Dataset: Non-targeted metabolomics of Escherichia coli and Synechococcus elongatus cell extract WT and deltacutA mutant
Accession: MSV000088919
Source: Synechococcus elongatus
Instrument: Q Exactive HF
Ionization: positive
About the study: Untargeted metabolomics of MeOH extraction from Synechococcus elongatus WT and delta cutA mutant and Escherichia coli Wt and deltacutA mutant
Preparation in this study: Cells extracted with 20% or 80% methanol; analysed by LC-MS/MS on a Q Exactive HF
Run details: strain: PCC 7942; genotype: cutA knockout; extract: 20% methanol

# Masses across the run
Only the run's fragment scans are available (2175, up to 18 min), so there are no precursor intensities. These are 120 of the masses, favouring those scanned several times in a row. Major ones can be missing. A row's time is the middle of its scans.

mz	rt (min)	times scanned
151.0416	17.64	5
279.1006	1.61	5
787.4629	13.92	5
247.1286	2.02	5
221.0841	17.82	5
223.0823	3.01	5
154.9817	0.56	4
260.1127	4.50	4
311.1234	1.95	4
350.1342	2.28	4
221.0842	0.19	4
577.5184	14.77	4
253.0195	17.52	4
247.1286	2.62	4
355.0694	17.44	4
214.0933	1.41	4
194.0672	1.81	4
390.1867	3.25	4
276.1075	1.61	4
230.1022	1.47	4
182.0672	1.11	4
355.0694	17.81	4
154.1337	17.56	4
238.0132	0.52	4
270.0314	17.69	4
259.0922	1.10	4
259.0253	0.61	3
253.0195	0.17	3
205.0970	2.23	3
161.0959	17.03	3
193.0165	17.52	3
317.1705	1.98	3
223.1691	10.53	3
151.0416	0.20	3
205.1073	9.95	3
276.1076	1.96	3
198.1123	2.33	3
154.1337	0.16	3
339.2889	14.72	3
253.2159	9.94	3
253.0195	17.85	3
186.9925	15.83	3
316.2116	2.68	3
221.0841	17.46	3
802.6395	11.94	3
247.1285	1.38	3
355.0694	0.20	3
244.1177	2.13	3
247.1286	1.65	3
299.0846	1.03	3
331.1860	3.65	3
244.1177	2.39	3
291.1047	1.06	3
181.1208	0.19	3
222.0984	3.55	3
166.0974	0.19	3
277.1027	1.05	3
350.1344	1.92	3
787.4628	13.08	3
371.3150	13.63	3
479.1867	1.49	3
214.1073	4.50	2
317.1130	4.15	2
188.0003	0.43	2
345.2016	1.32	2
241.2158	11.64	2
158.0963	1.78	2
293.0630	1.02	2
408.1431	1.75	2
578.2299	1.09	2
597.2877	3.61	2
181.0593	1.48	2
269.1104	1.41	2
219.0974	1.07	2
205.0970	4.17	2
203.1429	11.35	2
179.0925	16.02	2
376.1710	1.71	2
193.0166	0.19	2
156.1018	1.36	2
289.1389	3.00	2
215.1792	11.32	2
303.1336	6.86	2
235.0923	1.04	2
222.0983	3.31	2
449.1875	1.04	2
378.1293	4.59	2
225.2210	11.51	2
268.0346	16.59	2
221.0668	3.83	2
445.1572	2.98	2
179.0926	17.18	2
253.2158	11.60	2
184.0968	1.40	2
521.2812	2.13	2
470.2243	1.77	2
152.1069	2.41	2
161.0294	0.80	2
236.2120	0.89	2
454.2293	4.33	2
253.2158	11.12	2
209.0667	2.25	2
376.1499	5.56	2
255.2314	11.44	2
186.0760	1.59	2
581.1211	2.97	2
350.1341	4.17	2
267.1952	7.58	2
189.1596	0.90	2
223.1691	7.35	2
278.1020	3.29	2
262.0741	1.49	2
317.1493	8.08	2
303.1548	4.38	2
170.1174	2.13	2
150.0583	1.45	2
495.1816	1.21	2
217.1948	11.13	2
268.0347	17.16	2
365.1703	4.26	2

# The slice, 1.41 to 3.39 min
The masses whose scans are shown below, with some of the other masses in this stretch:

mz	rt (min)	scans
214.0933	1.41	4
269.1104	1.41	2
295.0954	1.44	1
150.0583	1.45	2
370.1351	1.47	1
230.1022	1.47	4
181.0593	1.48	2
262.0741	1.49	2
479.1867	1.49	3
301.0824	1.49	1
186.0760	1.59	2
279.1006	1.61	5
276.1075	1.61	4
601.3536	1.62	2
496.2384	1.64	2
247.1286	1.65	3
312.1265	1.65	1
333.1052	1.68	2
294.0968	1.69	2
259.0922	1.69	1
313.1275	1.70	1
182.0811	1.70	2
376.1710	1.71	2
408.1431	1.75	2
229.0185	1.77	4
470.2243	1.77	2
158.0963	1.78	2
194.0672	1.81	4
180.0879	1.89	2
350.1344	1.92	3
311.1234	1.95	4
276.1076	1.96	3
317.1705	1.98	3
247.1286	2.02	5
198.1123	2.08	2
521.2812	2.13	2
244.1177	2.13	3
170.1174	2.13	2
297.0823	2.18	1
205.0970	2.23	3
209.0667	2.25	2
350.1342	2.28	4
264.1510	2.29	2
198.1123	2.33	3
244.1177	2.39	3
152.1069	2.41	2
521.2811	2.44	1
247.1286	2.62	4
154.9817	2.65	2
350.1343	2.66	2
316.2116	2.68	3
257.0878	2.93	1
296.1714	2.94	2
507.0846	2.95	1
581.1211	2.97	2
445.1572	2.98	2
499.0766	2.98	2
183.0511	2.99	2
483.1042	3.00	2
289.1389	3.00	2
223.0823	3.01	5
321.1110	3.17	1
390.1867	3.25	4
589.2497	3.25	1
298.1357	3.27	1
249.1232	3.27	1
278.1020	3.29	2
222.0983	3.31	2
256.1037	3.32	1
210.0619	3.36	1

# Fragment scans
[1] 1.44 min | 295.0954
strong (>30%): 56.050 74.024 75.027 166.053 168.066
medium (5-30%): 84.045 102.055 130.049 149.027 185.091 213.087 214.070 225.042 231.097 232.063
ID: Tentatively gamma-Glutamyl-methionine sulfoxide, C[S+]([O-])CCC(NC(=O)CCC(N)C(=O)O)C(=O)O (C10H18N2O6S, [M+H]+). Estimated probability 0.55. Likely class: Carboxylic acids and derivatives.
Candidates for C10H18N2O6S [M+H]+, with the chance of each: gamma-Glutamyl-methionine sulfoxide, C[S+]([O-])CCC(NC(=O)CCC(N)C(=O)O)C(=O)O (55%); C[S+]([O-])CCC(NC(=O)C(N)CCC(=O)O)C(=O)O (4%); not listed (41%)
Peak assignments: m/z 56.050 C3H6N+; m/z 74.024 C2H4NO2+; m/z 84.045 C4H6NO+; m/z 102.055 C4H8NO2+; m/z 130.049 C5H8NO3+; m/z 149.027 C5H9O3S+; m/z 166.053 C5H12NO3S+; m/z 168.066 C8H10NO3+; m/z 185.091 C8H13N2O3+; m/z 213.087 C9H13N2O4+; m/z 214.070 C9H12NO5+; m/z 225.042 C7H13O6S+; m/z 231.097 C9H15N2O5+

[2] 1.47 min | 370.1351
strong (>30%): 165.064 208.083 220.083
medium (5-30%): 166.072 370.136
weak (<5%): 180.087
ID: Formula candidates: C14H20N5O7+, score 0.49; C14H28NO6S2+, score 0.09. Precursor loses C6H10O5 to 208.083. Small ions: 166.072 C6H8N5O+.

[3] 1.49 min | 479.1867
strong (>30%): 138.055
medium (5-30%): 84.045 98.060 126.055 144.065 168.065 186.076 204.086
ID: Likely (NAG)(NAM)-None, CC(=O)NC1C(OC2C(CO)OC(O)C(NC(C)=O)C2OC(C)C(=O)O)OC(CO)C(O)C1O or a close isomer (C19H32N2O13, [M+H-H2O]+). Estimated probability 0.82. Likely class: Organooxygen compounds.
Candidates, with the chance of each: (NAG)(NAM)-None, CC(=O)NC1C(OC2C(CO)OC(O)C(NC(C)=O)C2OC(C)C(=O)O)OC(CO)C(O)C1O as [M+H-H2O]+ (48%); (NAG)(anNAM)-None, CC(=O)NC1C(OC2C3COC(O3)C(NC(C)=O)C2OC(C)C(=O)O)OC(CO)C(O)C1O as [M+H]+ (7%); beta-MurNAc-(1->4)-GlcpNAc, CC(=O)NC1C(O)OC(CO)C(OC2OC(CO)C(O)C(OC(C)C(=O)O)C2NC(C)=O)C1O as [M+H-H2O]+ (7%); CC(=O)NC1C(OC(=O)C(C)OC2C(O)C(CO)OC(O)C2NC(C)=O)OC(CO)C(O)C1O as [M+H-H2O]+ (3%); not listed (35%)
Peak assignments: m/z 84.045 C4H6NO+; m/z 98.060 C5H8NO+; m/z 126.055 C6H8NO2+; m/z 138.055 C7H8NO2+; m/z 144.065 C6H10NO3+; m/z 168.065 C8H10NO3+; m/z 186.076 C8H12NO4+; m/z 204.086 C8H14NO5+

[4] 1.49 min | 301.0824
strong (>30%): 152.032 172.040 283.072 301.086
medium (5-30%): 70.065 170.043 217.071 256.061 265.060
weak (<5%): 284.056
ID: Tentatively gamma-Glutamylmethionine, CSCCC(NC(=O)CCC(N)C(=O)O)C(=O)O (C10H18N2O5S, [M+Na]+). Estimated probability 0.62. Likely class: Carboxylic acids and derivatives.
Candidates for C10H18N2O5S [M+Na]+, with the chance of each: gamma-Glutamylmethionine, CSCCC(NC(=O)CCC(N)C(=O)O)C(=O)O (62%); not listed (38%)
Peak assignments: m/z 70.065 C4H8N+; m/z 152.032 C5H7NNaO3+; m/z 170.043 C5H9NNaO4+; m/z 172.040 C5H11NNaO2S+; m/z 256.061 C9H15NNaO4S+; m/z 283.072 C10H16N2NaO4S+; m/z 284.056 C10H15NNaO5S+; m/z 301.086 precursor

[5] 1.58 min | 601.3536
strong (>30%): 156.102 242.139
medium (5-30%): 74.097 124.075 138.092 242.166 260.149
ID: Formula candidates: C26H53N2O13+, score 0.29. Small ions: 156.102 C8H14NO2+, 138.092 C8H12NO+, 124.075 C7H10NO+, 74.097 C4H12N+.

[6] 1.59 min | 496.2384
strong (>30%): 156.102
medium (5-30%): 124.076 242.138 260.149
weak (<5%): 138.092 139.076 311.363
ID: Ion formula probably C21H38NO12+. Estimated probability 0.73. Likely class: Organooxygen compounds.
Peak assignments: m/z 124.076 C7H10NO+; m/z 138.092 C8H12NO+; m/z 139.076 C8H11O2+; m/z 156.102 C8H14NO2+; m/z 260.149 C12H22NO5+

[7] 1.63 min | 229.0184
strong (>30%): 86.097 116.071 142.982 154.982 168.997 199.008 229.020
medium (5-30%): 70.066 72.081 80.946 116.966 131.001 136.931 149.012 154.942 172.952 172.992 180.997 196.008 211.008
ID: Precursor loses H2O to 211.008, CH2O to 199.008, C2H4O2 to 168.997.

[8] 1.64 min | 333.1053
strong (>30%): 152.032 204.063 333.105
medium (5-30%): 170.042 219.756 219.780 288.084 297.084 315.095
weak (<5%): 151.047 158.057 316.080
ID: [M+Na]+ of C14H18N2O6; a weak lead is Glutamyltyrosine, NC(CCC(=O)NC(Cc1ccc(O)cc1)C(=O)O)C(=O)O or something close to it. Estimated probability 0.66. Likely class: Carboxylic acids and derivatives.
Candidates for C14H18N2O6 [M+Na]+, with the chance of each: Glutamyltyrosine, NC(CCC(=O)NC(Cc1ccc(O)cc1)C(=O)O)C(=O)O (13%); NC(CCC(=O)OC(=O)C(N)Cc1ccc(O)cc1)C(=O)O (6%); not listed (81%)
Peak assignments: m/z 151.047 C5H8N2NaO2+; m/z 152.032 C5H7NNaO3+; m/z 170.042 C5H9NNaO4+; m/z 204.063 C9H11NNaO3+; m/z 288.084 C13H15NNaO5+; m/z 315.095 C14H16N2NaO5+; m/z 333.105 precursor

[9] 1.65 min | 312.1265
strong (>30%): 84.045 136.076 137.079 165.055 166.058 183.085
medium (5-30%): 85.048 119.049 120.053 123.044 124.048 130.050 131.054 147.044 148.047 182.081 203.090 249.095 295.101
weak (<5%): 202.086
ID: [M+H]+ of C14H18N2O6, probably Glutamyltyrosine, NC(CCC(=O)NC(Cc1ccc(O)cc1)C(=O)O)C(=O)O. What was isolated is the M+1 isotope of that ion. Estimated probability 0.74.

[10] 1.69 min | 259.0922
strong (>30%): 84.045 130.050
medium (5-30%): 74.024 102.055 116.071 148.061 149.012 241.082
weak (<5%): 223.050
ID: [M+H-H2O]+ of C10H16N2O7; a weak lead is Glu-glu, NC(CCC(=O)O)C(=O)NC(CCC(=O)O)C(=O)O or something close to it. Estimated probability 0.52. Likely class: Carboxylic acids and derivatives.
Peak assignments: m/z 74.024 C2H4NO2+; m/z 84.045 C4H6NO+; m/z 102.055 C4H8NO2+; m/z 116.071 C5H10NO2+; m/z 130.050 C5H8NO3+; m/z 148.061 C5H10NO4+; m/z 241.082 C10H13N2O5+

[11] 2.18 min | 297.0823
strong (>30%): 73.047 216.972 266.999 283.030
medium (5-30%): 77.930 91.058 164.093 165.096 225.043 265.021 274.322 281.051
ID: Reads as iron adduct ion (FeC10H25O4S+). Estimated probability 0.68.

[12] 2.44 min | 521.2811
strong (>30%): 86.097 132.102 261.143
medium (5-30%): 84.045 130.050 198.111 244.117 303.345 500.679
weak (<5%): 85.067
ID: Composition C22H41N4O10+; not identified further. Estimated probability 0.99. Likely class: Carboxylic acids and derivatives.
Peak assignments: m/z 84.045 C4H6NO+; m/z 86.097 C5H12N+; m/z 130.050 C5H8NO3+; m/z 132.102 C6H14NO2+; m/z 198.111 C8H14N4O2+•; m/z 244.117 C11H18NO5+

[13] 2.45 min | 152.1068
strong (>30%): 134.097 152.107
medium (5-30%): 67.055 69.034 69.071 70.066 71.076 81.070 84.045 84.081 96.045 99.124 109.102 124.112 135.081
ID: Composition C9H14NO+; not identified further. Estimated probability 0.99.
Peak assignments: m/z 67.055 C5H7+; m/z 69.034 C4H5O+; m/z 69.071 C5H9+; m/z 70.066 C4H8N+; m/z 81.070 C6H9+; m/z 84.045 C4H6NO+; m/z 84.081 C5H10N+; m/z 96.045 C5H6NO+; m/z 109.102 C8H13+; m/z 124.112 C8H14N+; m/z 134.097 C9H12N+; m/z 135.081 C9H11O+; m/z 152.107 precursor

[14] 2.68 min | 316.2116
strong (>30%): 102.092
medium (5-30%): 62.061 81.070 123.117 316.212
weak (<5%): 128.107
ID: Ion C16H30NO5+, likely [M+H]+ of C16H29NO5; structure open. Estimated probability 0.90. Likely class: Fatty Acyls.
Candidates for C16H29NO5 [M+H]+, with the chance of each: COC(=O)CCC(=O)OCCN1C(C)(C)CC(O)CC1(C)C (11%); CC1(C)CC(OC(=O)CCCC(=O)O)CC(C)(C)N1CCO (in silico) (3%); COC(=O)CCC(=O)OC1CC(C)(C)N(CCO)C(C)(C)C1 (in silico) (3%); not listed (83%)
Peak assignments: m/z 62.061 C2H8NO+; m/z 81.070 C6H9+; m/z 102.092 C5H12NO+; m/z 123.117 C9H15+; m/z 128.107 C7H14NO+; m/z 316.212 precursor

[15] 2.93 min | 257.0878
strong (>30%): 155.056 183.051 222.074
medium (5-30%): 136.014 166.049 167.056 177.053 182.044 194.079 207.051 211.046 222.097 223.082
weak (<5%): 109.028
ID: Ion formula probably C9H13N4O5+. Estimated probability 0.67.
Peak assignments: m/z 109.028 C6H5O2+; m/z 155.056 C5H7N4O2+; m/z 166.049 C6H6N4O2+•; m/z 167.056 C6H7N4O2+; m/z 183.051 C6H7N4O3+; m/z 207.051 C8H7N4O3+; m/z 211.046 C7H7N4O4+; m/z 222.074 C9H10N4O3+•

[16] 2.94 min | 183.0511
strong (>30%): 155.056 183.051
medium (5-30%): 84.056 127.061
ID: Composition C6H7N4O3+; not identified further. Estimated probability 1.00. Likely class: Pteridines and derivatives.
Peak assignments: m/z 84.056 C3H6N3+; m/z 127.061 C4H7N4O+; m/z 155.056 C5H7N4O2+; m/z 183.051 precursor

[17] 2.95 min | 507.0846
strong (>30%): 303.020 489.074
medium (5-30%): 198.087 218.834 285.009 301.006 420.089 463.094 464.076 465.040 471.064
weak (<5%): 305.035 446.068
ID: The ion is best explained as C18H16FN8O7S+.
Peak assignments: m/z 198.087 C8H12N3O3+; m/z 420.089 C16H15FN7O4S+; m/z 446.068 C17H13FN7O5S+; m/z 463.094 C17H16FN8O5S+; m/z 471.064 C18H12FN8O5S+; m/z 489.074 C18H14FN8O6S+

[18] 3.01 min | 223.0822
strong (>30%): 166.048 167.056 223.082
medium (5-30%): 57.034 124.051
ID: Composition C9H11N4O3+; not identified further. Estimated probability 1.00. Likely class: Pteridines and derivatives.
Peak assignments: m/z 57.034 C3H5O+; m/z 124.051 C5H6N3O+; m/z 166.048 C6H6N4O2+•; m/z 167.056 C6H7N4O2+; m/z 223.082 precursor

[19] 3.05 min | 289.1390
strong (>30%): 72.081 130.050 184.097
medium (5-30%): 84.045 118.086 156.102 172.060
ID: Ion C12H21N2O6+, likely [M+H]+ of C12H20N2O6; structure open. Estimated probability 1.00. Likely class: Carboxylic acids and derivatives.
Candidates for C12H20N2O6 [M+H]+, with the chance of each: CC(=O)NC(CCC(=O)NC(C(=O)O)C(C)C)C(=O)O (in silico) (22%); not listed (78%)
Peak assignments: m/z 72.081 C4H10N+; m/z 84.045 C4H6NO+; m/z 118.086 C5H12NO2+; m/z 130.050 C5H8NO3+; m/z 156.102 C8H14NO2+; m/z 172.060 C7H10NO4+; m/z 184.097 C9H14NO3+

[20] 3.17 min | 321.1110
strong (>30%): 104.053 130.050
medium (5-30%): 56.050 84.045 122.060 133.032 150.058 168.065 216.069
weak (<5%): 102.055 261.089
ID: Ion C12H21N2O6S+, likely [M+H]+ of C12H20N2O6S; structure open. Estimated probability 0.99. Likely class: Carboxylic acids and derivatives.
Candidates for C12H20N2O6S [M+H]+, with the chance of each: CSCCC(NC(=O)CCC(NC(C)=O)C(=O)O)C(=O)O (in silico) (22%); not listed (78%)
Peak assignments: m/z 56.050 C3H6N+; m/z 84.045 C4H6NO+; m/z 102.055 C4H8NO2+; m/z 104.053 C4H10NS+; m/z 122.060 C7H8NO+; m/z 130.050 C5H8NO3+; m/z 133.032 C5H9O2S+; m/z 150.058 C5H12NO2S+; m/z 168.065 C8H10NO3+; m/z 216.069 C9H14NO3S+

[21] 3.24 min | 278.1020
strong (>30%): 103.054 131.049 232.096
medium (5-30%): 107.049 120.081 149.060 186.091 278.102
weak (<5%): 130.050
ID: Ion C14H16NO5+, likely [M+H]+ of C14H15NO5; structure open. Estimated probability 0.86. Likely class: Carboxylic acids and derivatives.
Candidates, with the chance of each: O=C(O)C1CCC(=O)N1C(Cc1ccccc1)C(=O)O as [M+H]+ (in silico) (17%); 2-[[(1R)-1-carboxy-2-phenylethyl]amino]pentanedioic acid, O=C(O)CCC(NC(Cc1ccccc1)C(=O)O)C(=O)O as [M+H-H2O]+ (7%); O=C(O)C1CC(=O)N(C(Cc2ccccc2)C(=O)O)C1 as [M+H]+ (5%); CC(=CC(=O)O)C(=O)NC(Cc1ccccc1)C(=O)O as [M+H]+ (4%); not listed (67%)
Peak assignments: m/z 103.054 C8H7+; m/z 107.049 C7H7O+; m/z 120.081 C8H10N+; m/z 130.050 C5H8NO3+; m/z 131.049 C9H7O+; m/z 149.060 C9H9O2+; m/z 186.091 C12H12NO+; m/z 232.096 C13H14NO3+; m/z 278.102 precursor

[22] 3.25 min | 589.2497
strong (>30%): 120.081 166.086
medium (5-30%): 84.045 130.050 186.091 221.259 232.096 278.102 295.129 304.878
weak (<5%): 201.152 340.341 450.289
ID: Composition C28H37N4O10+; not identified further. Estimated probability 1.00. Likely class: Carboxylic acids and derivatives.
Peak assignments: m/z 84.045 C4H6NO+; m/z 120.081 C8H10N+; m/z 130.050 C5H8NO3+; m/z 166.086 C9H12NO2+; m/z 186.091 C12H12NO+; m/z 232.096 C13H14NO3+; m/z 278.102 C14H16NO5+; m/z 295.129 C14H19N2O5+

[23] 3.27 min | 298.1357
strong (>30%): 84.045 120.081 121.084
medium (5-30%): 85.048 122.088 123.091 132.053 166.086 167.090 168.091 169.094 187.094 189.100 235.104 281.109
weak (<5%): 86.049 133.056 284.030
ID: Precursor loses NH3 to 281.109, C5H7NO3 to 169.094. Small ions: 120.081 C8H10N+, 84.045 C4H6NO+.

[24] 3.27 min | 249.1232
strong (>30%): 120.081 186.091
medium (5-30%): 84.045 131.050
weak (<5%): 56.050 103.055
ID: Formula only (level 4): C13H16N2O3, [M+H]+.
Peak assignments: m/z 56.050 C3H6N+; m/z 84.045 C4H6NO+; m/z 103.055 C8H7+; m/z 120.081 C8H10N+; m/z 131.050 C9H7O+; m/z 186.091 C12H12NO+

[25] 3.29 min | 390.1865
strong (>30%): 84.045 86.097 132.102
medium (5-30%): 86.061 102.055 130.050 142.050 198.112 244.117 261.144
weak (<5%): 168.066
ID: Ion C16H28N3O8+, likely [M+H]+ of C16H27N3O8; structure open. Estimated probability 1.00. Likely class: Carboxylic acids and derivatives.
Candidates for C16H27N3O8 [M+H]+, with the chance of each: CC(C)CC(NC(=O)CCC(NC(=O)CCC(N)C(=O)O)C(=O)O)C(=O)O (in silico) (19%); not listed (81%)
Peak assignments: m/z 84.045 C4H6NO+; m/z 86.061 C4H8NO+; m/z 86.097 C5H12N+; m/z 102.055 C4H8NO2+; m/z 130.050 C5H8NO3+; m/z 132.102 C6H14NO2+; m/z 142.050 C6H8NO3+; m/z 168.066 C8H10NO3+; m/z 198.112 C10H16NO3+; m/z 244.117 C11H18NO5+; m/z 261.144 C11H21N2O5+

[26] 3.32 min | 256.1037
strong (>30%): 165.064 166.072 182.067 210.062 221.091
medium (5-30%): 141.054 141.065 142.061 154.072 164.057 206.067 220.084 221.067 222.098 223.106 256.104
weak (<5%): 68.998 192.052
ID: Ion C9H14N5O4+, likely [M+H]+ of C9H13N5O4; structure open. Estimated probability 0.97.
Peak assignments: m/z 68.998 C3HO2+; m/z 142.061 C5H8N3O2+; m/z 154.072 C5H8N5O+; m/z 164.057 C6H6N5O+; m/z 165.064 C6H7N5O+•; m/z 166.072 C6H8N5O+; m/z 182.067 C6H8N5O2+; m/z 192.052 C7H6N5O2+; m/z 206.067 C8H8N5O2+; m/z 210.062 C7H8N5O3+; m/z 220.084 C9H10N5O2+; m/z 221.067 C9H9N4O3+; m/z 221.091 C9H11N5O2+•; m/z 256.104 precursor

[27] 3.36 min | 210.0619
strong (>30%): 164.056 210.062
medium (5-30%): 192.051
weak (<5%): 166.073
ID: Composition C7H8N5O3+; not identified further. Estimated probability 0.99.
Peak assignments: m/z 164.056 C6H6N5O+; m/z 166.073 C6H8N5O+; m/z 192.051 C7H6N5O2+; m/z 210.062 precursor

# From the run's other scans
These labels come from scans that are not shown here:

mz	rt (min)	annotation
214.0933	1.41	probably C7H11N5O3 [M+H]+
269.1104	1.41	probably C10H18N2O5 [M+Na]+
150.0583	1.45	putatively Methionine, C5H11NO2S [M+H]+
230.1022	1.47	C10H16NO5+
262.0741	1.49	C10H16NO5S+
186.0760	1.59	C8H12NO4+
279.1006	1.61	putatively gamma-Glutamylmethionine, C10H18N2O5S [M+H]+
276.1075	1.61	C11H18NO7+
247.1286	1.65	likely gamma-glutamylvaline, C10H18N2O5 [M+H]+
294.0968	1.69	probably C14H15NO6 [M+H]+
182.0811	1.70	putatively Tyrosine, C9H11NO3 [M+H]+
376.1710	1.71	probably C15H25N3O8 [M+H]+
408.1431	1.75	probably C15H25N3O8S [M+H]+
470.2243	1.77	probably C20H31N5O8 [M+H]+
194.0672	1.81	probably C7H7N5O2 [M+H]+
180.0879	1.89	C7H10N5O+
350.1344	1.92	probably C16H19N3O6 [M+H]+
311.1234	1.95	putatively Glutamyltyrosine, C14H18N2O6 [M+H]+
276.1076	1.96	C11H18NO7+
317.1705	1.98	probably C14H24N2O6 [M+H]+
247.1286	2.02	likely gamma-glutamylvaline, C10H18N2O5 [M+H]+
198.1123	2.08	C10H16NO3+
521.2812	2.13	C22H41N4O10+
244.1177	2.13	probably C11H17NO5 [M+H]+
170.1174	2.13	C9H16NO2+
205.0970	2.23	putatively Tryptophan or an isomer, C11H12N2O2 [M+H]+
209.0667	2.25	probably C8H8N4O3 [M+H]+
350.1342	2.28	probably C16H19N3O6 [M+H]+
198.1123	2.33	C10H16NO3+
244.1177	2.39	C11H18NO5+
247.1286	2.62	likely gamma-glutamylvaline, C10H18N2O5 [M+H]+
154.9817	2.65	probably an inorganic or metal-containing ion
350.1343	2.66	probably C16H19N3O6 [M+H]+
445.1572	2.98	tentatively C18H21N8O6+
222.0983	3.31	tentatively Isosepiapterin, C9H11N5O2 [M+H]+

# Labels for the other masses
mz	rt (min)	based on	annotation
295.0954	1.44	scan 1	tentatively gamma-Glutamyl-methionine sulfoxide, C10H18N2O6S [M+H]+
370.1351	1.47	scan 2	unlabelled
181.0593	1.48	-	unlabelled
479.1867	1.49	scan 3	likely (NAG)(NAM)-None or an isomer, C19H32N2O13 [M+H-H2O]+
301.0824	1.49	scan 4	tentatively gamma-Glutamylmethionine, C10H18N2O5S [M+Na]+
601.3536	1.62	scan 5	unlabelled
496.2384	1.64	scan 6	tentatively C21H38NO12+
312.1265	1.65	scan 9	perhaps an isotope peak of C14H19N2O6+
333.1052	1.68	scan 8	tentatively Glutamyltyrosine or an isomer, C14H18N2O6 [M+Na]+
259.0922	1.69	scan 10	tentatively Glu-glu or an isomer, C10H16N2O7 [M+H-H2O]+
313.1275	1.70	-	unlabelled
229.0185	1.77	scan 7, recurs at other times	unlabelled (perhaps background, or a peak's tail)
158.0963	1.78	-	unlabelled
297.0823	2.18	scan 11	probably an iron adduct ion
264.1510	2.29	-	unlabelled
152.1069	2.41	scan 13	C9H14NO+
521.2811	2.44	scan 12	C22H41N4O10+
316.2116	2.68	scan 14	probably C16H29NO5 [M+H]+
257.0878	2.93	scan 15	tentatively C9H13N4O5+
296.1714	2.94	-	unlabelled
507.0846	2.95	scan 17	C18H16FN8O7S+
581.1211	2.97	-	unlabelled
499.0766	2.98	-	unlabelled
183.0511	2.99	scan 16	C6H7N4O3+
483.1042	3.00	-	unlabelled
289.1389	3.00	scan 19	probably C12H20N2O6 [M+H]+
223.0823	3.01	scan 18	C9H11N4O3+
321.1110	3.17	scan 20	probably C12H20N2O6S [M+H]+
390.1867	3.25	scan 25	probably C16H27N3O8 [M+H]+
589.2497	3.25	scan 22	C28H37N4O10+
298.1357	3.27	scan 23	unlabelled
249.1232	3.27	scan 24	probably C13H16N2O3 [M+H]+
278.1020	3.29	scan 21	probably C14H15NO5 [M+H]+
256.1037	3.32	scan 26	probably C9H13N5O4 [M+H]+
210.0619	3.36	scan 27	C7H8N5O3+